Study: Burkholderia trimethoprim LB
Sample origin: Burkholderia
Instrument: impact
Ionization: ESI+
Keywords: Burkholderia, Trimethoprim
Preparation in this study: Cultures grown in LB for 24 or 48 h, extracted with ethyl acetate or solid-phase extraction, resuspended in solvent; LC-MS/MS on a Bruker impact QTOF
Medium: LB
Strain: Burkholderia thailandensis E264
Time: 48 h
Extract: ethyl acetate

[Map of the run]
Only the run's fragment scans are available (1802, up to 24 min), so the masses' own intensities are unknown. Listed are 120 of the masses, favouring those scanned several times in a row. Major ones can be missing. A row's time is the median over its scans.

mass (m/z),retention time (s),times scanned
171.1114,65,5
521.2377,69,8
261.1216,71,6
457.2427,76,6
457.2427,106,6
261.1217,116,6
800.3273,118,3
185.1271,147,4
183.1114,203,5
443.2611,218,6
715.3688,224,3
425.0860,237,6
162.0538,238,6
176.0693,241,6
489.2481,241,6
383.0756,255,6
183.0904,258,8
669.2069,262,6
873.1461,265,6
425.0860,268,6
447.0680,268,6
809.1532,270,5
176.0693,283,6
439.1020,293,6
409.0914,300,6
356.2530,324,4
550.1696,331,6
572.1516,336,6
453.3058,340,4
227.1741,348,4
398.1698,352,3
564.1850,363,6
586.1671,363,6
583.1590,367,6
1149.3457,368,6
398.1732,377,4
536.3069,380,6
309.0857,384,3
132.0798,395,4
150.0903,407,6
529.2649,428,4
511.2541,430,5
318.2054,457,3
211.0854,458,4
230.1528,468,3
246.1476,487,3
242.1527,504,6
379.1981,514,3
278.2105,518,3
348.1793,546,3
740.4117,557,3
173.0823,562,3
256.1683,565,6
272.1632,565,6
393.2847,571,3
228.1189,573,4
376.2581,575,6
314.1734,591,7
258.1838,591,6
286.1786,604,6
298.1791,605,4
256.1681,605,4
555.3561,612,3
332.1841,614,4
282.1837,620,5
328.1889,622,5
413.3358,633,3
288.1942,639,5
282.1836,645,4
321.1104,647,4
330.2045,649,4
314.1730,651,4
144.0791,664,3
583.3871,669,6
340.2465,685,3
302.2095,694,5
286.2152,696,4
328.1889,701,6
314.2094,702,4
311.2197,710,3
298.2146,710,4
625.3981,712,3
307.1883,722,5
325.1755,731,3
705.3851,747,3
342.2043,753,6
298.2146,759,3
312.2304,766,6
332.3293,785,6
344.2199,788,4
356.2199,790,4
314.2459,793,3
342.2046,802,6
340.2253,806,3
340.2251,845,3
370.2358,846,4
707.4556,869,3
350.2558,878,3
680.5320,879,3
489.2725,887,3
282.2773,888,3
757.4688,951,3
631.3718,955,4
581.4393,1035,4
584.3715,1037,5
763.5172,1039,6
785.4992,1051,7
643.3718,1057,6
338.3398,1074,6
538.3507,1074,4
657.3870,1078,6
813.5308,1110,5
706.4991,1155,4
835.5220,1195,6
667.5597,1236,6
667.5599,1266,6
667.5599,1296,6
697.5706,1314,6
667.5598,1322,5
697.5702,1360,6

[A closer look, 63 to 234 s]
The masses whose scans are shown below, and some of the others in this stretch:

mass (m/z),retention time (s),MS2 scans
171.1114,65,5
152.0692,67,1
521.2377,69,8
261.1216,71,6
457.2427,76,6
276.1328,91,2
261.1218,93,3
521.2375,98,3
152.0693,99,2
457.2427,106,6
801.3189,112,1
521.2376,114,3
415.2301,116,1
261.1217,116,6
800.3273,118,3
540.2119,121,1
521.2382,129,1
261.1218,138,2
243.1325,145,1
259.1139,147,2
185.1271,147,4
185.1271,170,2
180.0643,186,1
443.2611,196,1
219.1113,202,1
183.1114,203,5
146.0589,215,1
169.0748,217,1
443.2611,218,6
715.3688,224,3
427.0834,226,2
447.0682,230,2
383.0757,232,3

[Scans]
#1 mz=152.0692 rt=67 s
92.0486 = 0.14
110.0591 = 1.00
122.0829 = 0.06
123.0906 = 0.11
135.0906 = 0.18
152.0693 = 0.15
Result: C8H10NO2+; most likely C8H9NO2 as [M+H]+. No structure assigned. Confidence 0.93.
Chance of each structure for C8H9NO2 [M+H]+:
  Acetaminophen, CC(=O)Nc1ccc(O)cc1, p=42%
  2-Acetamidophenol, CC(=O)Nc1ccccc1O, p=18%
  not listed, p=40%
Peak formulas, by exact mass:
  92.0486 = C6H6N+ (loss of C2H4O2)
  110.0591 = C6H8NO+ (loss of C2H2O)
  152.0693 = precursor

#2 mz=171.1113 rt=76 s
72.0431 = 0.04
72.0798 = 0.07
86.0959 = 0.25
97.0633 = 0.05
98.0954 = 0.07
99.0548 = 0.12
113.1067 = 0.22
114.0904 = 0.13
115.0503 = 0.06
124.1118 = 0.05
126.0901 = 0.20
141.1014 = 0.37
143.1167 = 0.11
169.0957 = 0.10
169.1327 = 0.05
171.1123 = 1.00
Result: C8H15N2O2+; most likely C8H14N2O2 as [M+H]+. No structure assigned. Confidence 0.98. Likely class: Carboxylic acids and derivatives.
Chance of each structure for C8H14N2O2 [M+H]+:
  3-(2-methylpropyl)piperazine-2,5-dione, CC(C)CC1NC(=O)CNC1=O, p=30%
  CCC(C)C1NC(=O)CNC1=O, p=9%
  5,5-diethyl-1,3-diazinane-4,6-dione, CCC1(CC)C(=O)NCNC1=O, p=7%
  2-methyl-5-propan-2-yl-2,5-dihydropyrazine-3,6-diol, CC1N=C(O)C(C(C)C)N=C1O, p=4%
  1-methyl-6-propan-2-ylpiperazine-2,5-dione, CC(C)C1C(=O)NCC(=O)N1C, p=3%
  not listed, p=47%
Peak formulas, by exact mass:
  72.0431 = C3H6NO+ (loss of C5H9NO)
  72.0798 = C4H10N+ (loss of C4H5NO2)
  86.0959 = C5H12N+ (loss of C3H3NO2)
  97.0633 = C6H9O+ (loss of C2H6N2O)
  98.0954 = C6H12N+ (loss of C2H3NO2)
  99.0548 = C4H7N2O+ (loss of C4H8O)
  113.1067 = C6H13N2+ (loss of C2H2O2)
  114.0904 = C6H12NO+ (loss of C2H3NO)
  115.0503 = C4H7N2O2+ (loss of C4H8)
  126.0901 = C7H12NO+ (loss of CH3NO)
  141.1014 = C7H13N2O+ (loss of CH2O)
  143.1167 = C7H15N2O+ (loss of CO)
  171.1123 = precursor

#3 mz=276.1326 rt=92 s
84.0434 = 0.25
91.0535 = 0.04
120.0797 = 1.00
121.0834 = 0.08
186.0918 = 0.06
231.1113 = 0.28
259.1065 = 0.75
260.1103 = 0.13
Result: Ion formula C14H18N3O3+; adduct and structure open. Confidence 1.00. Likely class: Carboxylic acids and derivatives.
Peak formulas, by exact mass:
  84.0434 = C4H6NO+
  91.0535 = C7H7+
  120.0797 = C8H10N+
  231.1113 = C13H15N2O2+ (loss of CH3NO)
  259.1065 = C14H15N2O3+ (loss of NH3)

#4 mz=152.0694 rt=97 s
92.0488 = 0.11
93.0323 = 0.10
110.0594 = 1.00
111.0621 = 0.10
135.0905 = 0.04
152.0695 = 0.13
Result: C8H10NO2+; most likely C8H9NO2 as [M+H]+. No structure assigned. Confidence 0.97.
Chance of each structure for C8H9NO2 [M+H]+:
  Acetaminophen, CC(=O)Nc1ccc(O)cc1, p=43%
  2-Acetamidophenol, CC(=O)Nc1ccccc1O, p=18%
  not listed, p=39%
Peak formulas, by exact mass:
  92.0488 = C6H6N+ (loss of C2H4O2)
  93.0323 = C6H5O+ (loss of C2H5NO)
  110.0594 = C6H8NO+ (loss of C2H2O)
  152.0695 = precursor

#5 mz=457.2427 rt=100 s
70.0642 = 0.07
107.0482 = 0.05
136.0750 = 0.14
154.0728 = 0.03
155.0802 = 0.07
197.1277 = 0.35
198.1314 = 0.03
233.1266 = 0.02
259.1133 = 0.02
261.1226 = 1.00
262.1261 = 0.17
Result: [M+H]+ of C24H32N4O5; a weak lead is Mabetailiamide, CC(C)C1NC(=O)C2CCCN2C(=O)C(Cc2ccc(O)cc2)NC(=O)C2CCCN2C1=O or something close to it. Confidence 0.60. Likely class: Carboxylic acids and derivatives.
Peak formulas, by exact mass:
  70.0642 = C4H8N+
  107.0482 = C7H7O+
  136.0750 = C8H10NO+
  155.0802 = C7H11N2O2+
  197.1277 = C10H17N2O2+
  261.1226 = C14H17N2O3+

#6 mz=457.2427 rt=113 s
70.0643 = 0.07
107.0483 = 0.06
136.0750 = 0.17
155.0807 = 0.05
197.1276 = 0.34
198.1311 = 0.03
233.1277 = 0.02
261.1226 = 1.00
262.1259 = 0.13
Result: [M+H]+ of C24H32N4O5; a weak lead is Mabetailiamide, CC(C)C1NC(=O)C2CCCN2C(=O)C(Cc2ccc(O)cc2)NC(=O)C2CCCN2C1=O or something close to it. Confidence 0.60. Likely class: Carboxylic acids and derivatives.
Peak formulas, by exact mass:
  70.0643 = C4H8N+
  107.0483 = C7H7O+
  136.0750 = C8H10NO+
  155.0807 = C7H11N2O2+
  197.1276 = C10H17N2O2+
  261.1226 = C14H17N2O3+

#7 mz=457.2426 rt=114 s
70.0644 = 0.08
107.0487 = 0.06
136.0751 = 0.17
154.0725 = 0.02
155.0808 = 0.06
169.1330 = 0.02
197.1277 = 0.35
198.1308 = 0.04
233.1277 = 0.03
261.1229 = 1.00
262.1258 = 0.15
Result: [M+H]+ of C24H32N4O5; a weak lead is Mabetailiamide, CC(C)C1NC(=O)C2CCCN2C(=O)C(Cc2ccc(O)cc2)NC(=O)C2CCCN2C1=O or something close to it. Confidence 0.60. Likely class: Carboxylic acids and derivatives.
Peak formulas, by exact mass:
  70.0644 = C4H8N+
  107.0487 = C7H7O+
  136.0751 = C8H10NO+
  155.0808 = C7H11N2O2+
  197.1277 = C10H17N2O2+
  261.1229 = C14H17N2O3+

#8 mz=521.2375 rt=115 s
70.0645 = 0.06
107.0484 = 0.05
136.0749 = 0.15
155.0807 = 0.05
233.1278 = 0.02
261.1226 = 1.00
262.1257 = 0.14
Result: Ion formula C28H33N4O6+; adduct and structure open. Confidence 1.00. Likely class: Carboxylic acids and derivatives.
Peak formulas, by exact mass:
  70.0645 = C4H8N+
  107.0484 = C7H7O+
  136.0749 = C8H10NO+
  155.0807 = C7H11N2O2+
  261.1226 = C14H17N2O3+

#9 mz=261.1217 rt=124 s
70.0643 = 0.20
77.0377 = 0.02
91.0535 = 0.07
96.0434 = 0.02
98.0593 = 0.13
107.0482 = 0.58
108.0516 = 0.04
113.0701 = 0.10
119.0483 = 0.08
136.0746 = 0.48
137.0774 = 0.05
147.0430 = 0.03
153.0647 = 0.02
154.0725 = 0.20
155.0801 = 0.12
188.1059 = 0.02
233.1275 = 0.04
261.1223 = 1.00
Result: C14H16N2O3, seen as [M+H]+. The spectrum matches cyclo(tyrosyl-prolyl), O=C1C(Cc2ccc(O)cc2)N=C(O)C2CCCN12 (MSI level 2). Compound class: Organic acids and derivatives / Carboxylic acids and derivatives.
Peak formulas, by exact mass:
  70.0643 = C4H8N+ pyrrolinium (proline/pyrrolidine immonium)
  91.0535 = C7H7+ benzyl/tropylium
  98.0593 = C5H8NO+
  107.0482 = C7H7O+ hydroxybenzyl
  113.0701 = C5H9N2O+
  119.0483 = C8H7O+
  136.0746 = C8H10NO+ tyrosine immonium
  147.0430 = C9H7O2+
  153.0647 = C7H9N2O2+ (piece *C1N=C(O)C2CCCN2C1=O)
  154.0725 = C7H10N2O2+•
  155.0801 = C7H11N2O2+ (piece *C1N=C(O)C2CCCN2C1=O)
  188.1059 = C12H14NO+ (loss of C2H3NO2)
  233.1275 = C13H17N2O2+ (loss of CO)
  261.1223 = precursor

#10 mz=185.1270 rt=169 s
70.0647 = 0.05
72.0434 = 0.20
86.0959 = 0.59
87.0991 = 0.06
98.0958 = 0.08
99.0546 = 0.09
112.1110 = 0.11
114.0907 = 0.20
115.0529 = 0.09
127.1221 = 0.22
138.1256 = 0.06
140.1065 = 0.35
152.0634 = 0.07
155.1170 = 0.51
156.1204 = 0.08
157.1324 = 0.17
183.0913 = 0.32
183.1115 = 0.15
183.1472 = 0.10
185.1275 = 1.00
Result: C9H17N2O2+; most likely C9H16N2O2 as [M+H]+. No structure assigned. Confidence 0.93. Likely class: Carboxylic acids and derivatives.
Chance of each structure for C9H16N2O2 [M+H]+:
  3-methyl-6-(2-methylpropyl)piperazine-2,5-dione, CC(C)CC1NC(=O)C(C)NC1=O, p=26%
  3-[(2S)-Butan-2-yl]-6-methylpiperazine-2,5-dione, CCC(C)C1NC(=O)C(C)NC1=O, p=9%
  not listed, p=65%
Peak formulas, by exact mass:
  70.0647 = C4H8N+
  72.0434 = C3H6NO+
  86.0959 = C5H12N+ (loss of C4H5NO2)
  98.0958 = C6H12N+ (loss of C3H5NO2)
  99.0546 = C4H7N2O+ (loss of C5H10O)
  112.1110 = C7H14N+ (loss of C2H3NO2)
  114.0907 = C6H12NO+ (loss of C3H5NO)
  127.1221 = C7H15N2+ (loss of C2H2O2)
  140.1065 = C8H14NO+ (loss of CH3NO)
  155.1170 = C8H15N2O+ (loss of CH2O)
  157.1324 = C8H17N2O+ (loss of CO)
  185.1275 = precursor

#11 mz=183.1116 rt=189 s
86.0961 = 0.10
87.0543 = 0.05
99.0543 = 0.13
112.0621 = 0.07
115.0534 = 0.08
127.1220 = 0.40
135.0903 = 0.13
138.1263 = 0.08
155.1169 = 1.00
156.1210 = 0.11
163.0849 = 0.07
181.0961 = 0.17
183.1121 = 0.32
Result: C9H15N2O2+; most likely C9H14N2O2 as [M+H]+. No structure assigned. This scan alone may not settle the call. Confidence 0.73.
Chance of each structure for C9H14N2O2 [M+H]+:
  Cyclo(dehydroala-Leu), C=C1NC(=O)C(CC(C)C)NC1=O, p=22%
  Brevibactin B, CC=C1NC(=O)C(C(C)C)NC1=O, p=4%
  not listed, p=74%
Peak formulas, by exact mass:
  86.0961 = C5H12N+ (loss of C4H3NO2)
  87.0543 = C3H7N2O+ (loss of C6H8O)
  99.0543 = C4H7N2O+ (loss of C5H8O)
  127.1220 = C7H15N2+ (loss of C2O2)
  135.0903 = C8H11N2+ (loss of CH4O2)
  155.1169 = C8H15N2O+ (loss of CO)
  183.1121 = precursor

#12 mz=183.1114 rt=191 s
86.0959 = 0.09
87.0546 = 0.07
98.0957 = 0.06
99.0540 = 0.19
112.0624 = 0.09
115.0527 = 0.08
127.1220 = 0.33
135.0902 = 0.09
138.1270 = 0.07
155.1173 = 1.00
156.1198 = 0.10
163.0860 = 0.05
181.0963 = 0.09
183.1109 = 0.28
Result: C9H15N2O2+; most likely C9H14N2O2 as [M+H]+. No structure assigned. Confidence 0.77.
Chance of each structure for C9H14N2O2 [M+H]+:
  Cyclo(dehydroala-Leu), C=C1NC(=O)C(CC(C)C)NC1=O, p=25%
  Brevibactin B, CC=C1NC(=O)C(C(C)C)NC1=O, p=4%
  not listed, p=71%
Peak formulas, by exact mass:
  86.0959 = C5H12N+ (loss of C4H3NO2)
  87.0546 = C3H7N2O+ (loss of C6H8O)
  98.0957 = C6H12N+ (loss of C3H3NO2)
  99.0540 = C4H7N2O+ (loss of C5H8O)
  127.1220 = C7H15N2+ (loss of C2O2)
  135.0902 = C8H11N2+ (loss of CH4O2)
  155.1173 = C8H15N2O+ (loss of CO)
  183.1109 = precursor

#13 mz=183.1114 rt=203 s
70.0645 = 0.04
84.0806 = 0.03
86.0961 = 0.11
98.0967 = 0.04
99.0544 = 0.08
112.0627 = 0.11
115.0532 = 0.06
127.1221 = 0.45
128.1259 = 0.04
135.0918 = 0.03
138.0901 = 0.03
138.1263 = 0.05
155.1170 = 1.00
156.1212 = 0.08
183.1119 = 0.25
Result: C9H15N2O2+; most likely C9H14N2O2 as [M+H]+. No structure assigned. Confidence 0.78.
Chance of each structure for C9H14N2O2 [M+H]+:
  Cyclo(dehydroala-Leu), C=C1NC(=O)C(CC(C)C)NC1=O, p=25%
  Brevibactin B, CC=C1NC(=O)C(C(C)C)NC1=O, p=4%
  not listed, p=71%
Peak formulas, by exact mass:
  70.0645 = C4H8N+
  86.0961 = C5H12N+ (loss of C4H3NO2)
  98.0967 = C6H12N+ (loss of C3H3NO2)
  99.0544 = C4H7N2O+ (loss of C5H8O)
  127.1221 = C7H15N2+ (loss of C2O2)
  155.1170 = C8H15N2O+ (loss of CO)
  183.1119 = precursor

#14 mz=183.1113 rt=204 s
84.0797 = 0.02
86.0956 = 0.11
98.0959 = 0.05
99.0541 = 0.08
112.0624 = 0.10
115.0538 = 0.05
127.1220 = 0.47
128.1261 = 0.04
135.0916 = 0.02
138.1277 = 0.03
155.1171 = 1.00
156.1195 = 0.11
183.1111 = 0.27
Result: C9H15N2O2+; most likely C9H14N2O2 as [M+H]+. No structure assigned. Confidence 0.78.
Chance of each structure for C9H14N2O2 [M+H]+:
  Cyclo(dehydroala-Leu), C=C1NC(=O)C(CC(C)C)NC1=O, p=25%
  Brevibactin B, CC=C1NC(=O)C(C(C)C)NC1=O, p=4%
  not listed, p=71%
Peak formulas, by exact mass:
  86.0956 = C5H12N+ (loss of C4H3NO2)
  98.0959 = C6H12N+ (loss of C3H3NO2)
  99.0541 = C4H7N2O+ (loss of C5H8O)
  127.1220 = C7H15N2+ (loss of C2O2)
  155.1171 = C8H15N2O+ (loss of CO)
  183.1111 = precursor

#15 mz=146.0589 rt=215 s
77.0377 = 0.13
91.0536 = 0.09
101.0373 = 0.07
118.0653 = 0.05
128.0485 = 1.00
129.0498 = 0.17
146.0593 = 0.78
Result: Ion formula C9H8NO+; adduct and structure open. Confidence 1.00. Likely class: Isoquinolines and derivatives.
Peak formulas, by exact mass:
  77.0377 = C6H5+ (loss of C3H3NO)
  91.0536 = C7H7+ (loss of C2HNO)
  101.0373 = C8H5+ (loss of CH3NO)
  118.0653 = C8H8N+ (loss of CO)
  128.0485 = C9H6N+ (loss of H2O)
  146.0593 = precursor

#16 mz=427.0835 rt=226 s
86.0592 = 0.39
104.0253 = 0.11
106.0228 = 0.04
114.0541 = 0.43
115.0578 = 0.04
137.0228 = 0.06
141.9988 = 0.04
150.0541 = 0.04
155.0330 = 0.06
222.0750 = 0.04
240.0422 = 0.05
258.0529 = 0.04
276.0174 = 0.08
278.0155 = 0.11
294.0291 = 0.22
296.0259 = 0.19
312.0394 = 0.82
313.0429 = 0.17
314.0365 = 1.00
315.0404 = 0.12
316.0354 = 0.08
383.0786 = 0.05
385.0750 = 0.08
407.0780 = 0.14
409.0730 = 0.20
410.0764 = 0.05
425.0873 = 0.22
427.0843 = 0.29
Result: Mass differences fit H2O to 409.0730, HF to 407.0780. Low-mass fragments fit 114.0541 C5H8NO2+, 86.0592 C4H8NO+.

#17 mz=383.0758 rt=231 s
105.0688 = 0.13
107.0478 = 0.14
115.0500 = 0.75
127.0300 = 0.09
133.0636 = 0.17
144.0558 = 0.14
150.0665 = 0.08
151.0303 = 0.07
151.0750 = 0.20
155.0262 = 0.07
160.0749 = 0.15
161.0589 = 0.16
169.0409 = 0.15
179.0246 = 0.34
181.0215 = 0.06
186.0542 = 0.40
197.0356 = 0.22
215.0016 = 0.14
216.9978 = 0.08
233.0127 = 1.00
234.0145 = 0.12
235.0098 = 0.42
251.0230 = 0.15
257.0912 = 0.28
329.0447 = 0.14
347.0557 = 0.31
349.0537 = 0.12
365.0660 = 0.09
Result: Likely metal adduct ion. Confidence 0.55.

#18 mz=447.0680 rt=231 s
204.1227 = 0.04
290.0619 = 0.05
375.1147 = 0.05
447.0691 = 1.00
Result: C16H22Cl2N2NaO7+; most likely C16H22Cl2N2O7 as [M+Na]+. No structure assigned. Another ion of the same compound would help confirm this. Confidence 0.87.
Peak formulas, by exact mass:
  204.1227 = C9H18NO4+
  290.0619 = C12H13NNaO6+
  447.0691 = precursor

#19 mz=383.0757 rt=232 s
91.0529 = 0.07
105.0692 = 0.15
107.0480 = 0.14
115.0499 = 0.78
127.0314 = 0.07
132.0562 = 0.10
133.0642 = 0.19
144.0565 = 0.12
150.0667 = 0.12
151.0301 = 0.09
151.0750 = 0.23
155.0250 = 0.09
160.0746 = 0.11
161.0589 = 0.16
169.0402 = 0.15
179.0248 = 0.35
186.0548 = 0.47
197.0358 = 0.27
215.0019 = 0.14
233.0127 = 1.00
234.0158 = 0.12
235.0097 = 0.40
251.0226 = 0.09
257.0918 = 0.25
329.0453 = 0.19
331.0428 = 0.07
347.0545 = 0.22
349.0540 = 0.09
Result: Likely metal adduct ion. Confidence 0.55.

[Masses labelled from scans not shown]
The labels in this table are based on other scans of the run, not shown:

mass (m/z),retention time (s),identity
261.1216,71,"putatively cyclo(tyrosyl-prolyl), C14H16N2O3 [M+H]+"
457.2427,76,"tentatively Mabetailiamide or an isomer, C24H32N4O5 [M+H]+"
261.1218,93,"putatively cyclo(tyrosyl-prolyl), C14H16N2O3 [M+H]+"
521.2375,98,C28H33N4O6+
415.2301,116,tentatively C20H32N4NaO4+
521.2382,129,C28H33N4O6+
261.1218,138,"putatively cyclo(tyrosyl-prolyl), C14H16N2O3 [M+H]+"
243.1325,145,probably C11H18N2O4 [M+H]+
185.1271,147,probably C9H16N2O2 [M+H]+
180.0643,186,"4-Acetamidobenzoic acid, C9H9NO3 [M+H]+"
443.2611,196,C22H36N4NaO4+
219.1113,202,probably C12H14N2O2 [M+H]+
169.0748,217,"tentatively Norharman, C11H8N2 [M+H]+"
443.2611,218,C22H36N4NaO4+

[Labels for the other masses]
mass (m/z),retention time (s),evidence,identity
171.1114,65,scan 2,probably C8H14N2O2 [M+H]+
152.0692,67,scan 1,probably C8H9NO2 [M+H]+
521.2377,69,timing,probably [2M+H]+ of the molecule that gives 261.1216 (putatively cyclo(tyrosyl-prolyl))
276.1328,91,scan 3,C14H18N3O3+
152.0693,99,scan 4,probably C8H9NO2 [M+H]+
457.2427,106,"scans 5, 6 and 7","tentatively Mabetailiamide or an isomer, C24H32N4O5 [M+H]+"
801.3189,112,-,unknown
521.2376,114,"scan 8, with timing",probably [2M+H]+ of the molecule that gives 261.1217 (putatively cyclo(tyrosyl-prolyl))
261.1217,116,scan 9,"putatively cyclo(tyrosyl-prolyl), C14H16N2O3 [M+H]+"
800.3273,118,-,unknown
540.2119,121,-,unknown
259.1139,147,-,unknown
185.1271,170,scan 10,probably C9H16N2O2 [M+H]+
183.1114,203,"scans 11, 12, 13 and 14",probably C9H14N2O2 [M+H]+
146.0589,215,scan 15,C9H8NO+
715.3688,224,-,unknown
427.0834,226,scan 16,unknown
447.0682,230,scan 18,probably C16H22Cl2N2O7 [M+Na]+
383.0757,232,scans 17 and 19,probably a metal adduct ion

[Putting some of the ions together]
- At 71 s, 2 masses probably come from one molecule, putatively cyclo(tyrosyl-prolyl) (C14H16N2O3): 261.1216 [M+H]+ and 521.2377 [2M+H]+.
- At 116 s, 2 masses probably come from one molecule, putatively cyclo(tyrosyl-prolyl) (C14H16N2O3): 261.1217 [M+H]+ and 521.2376 [2M+H]+.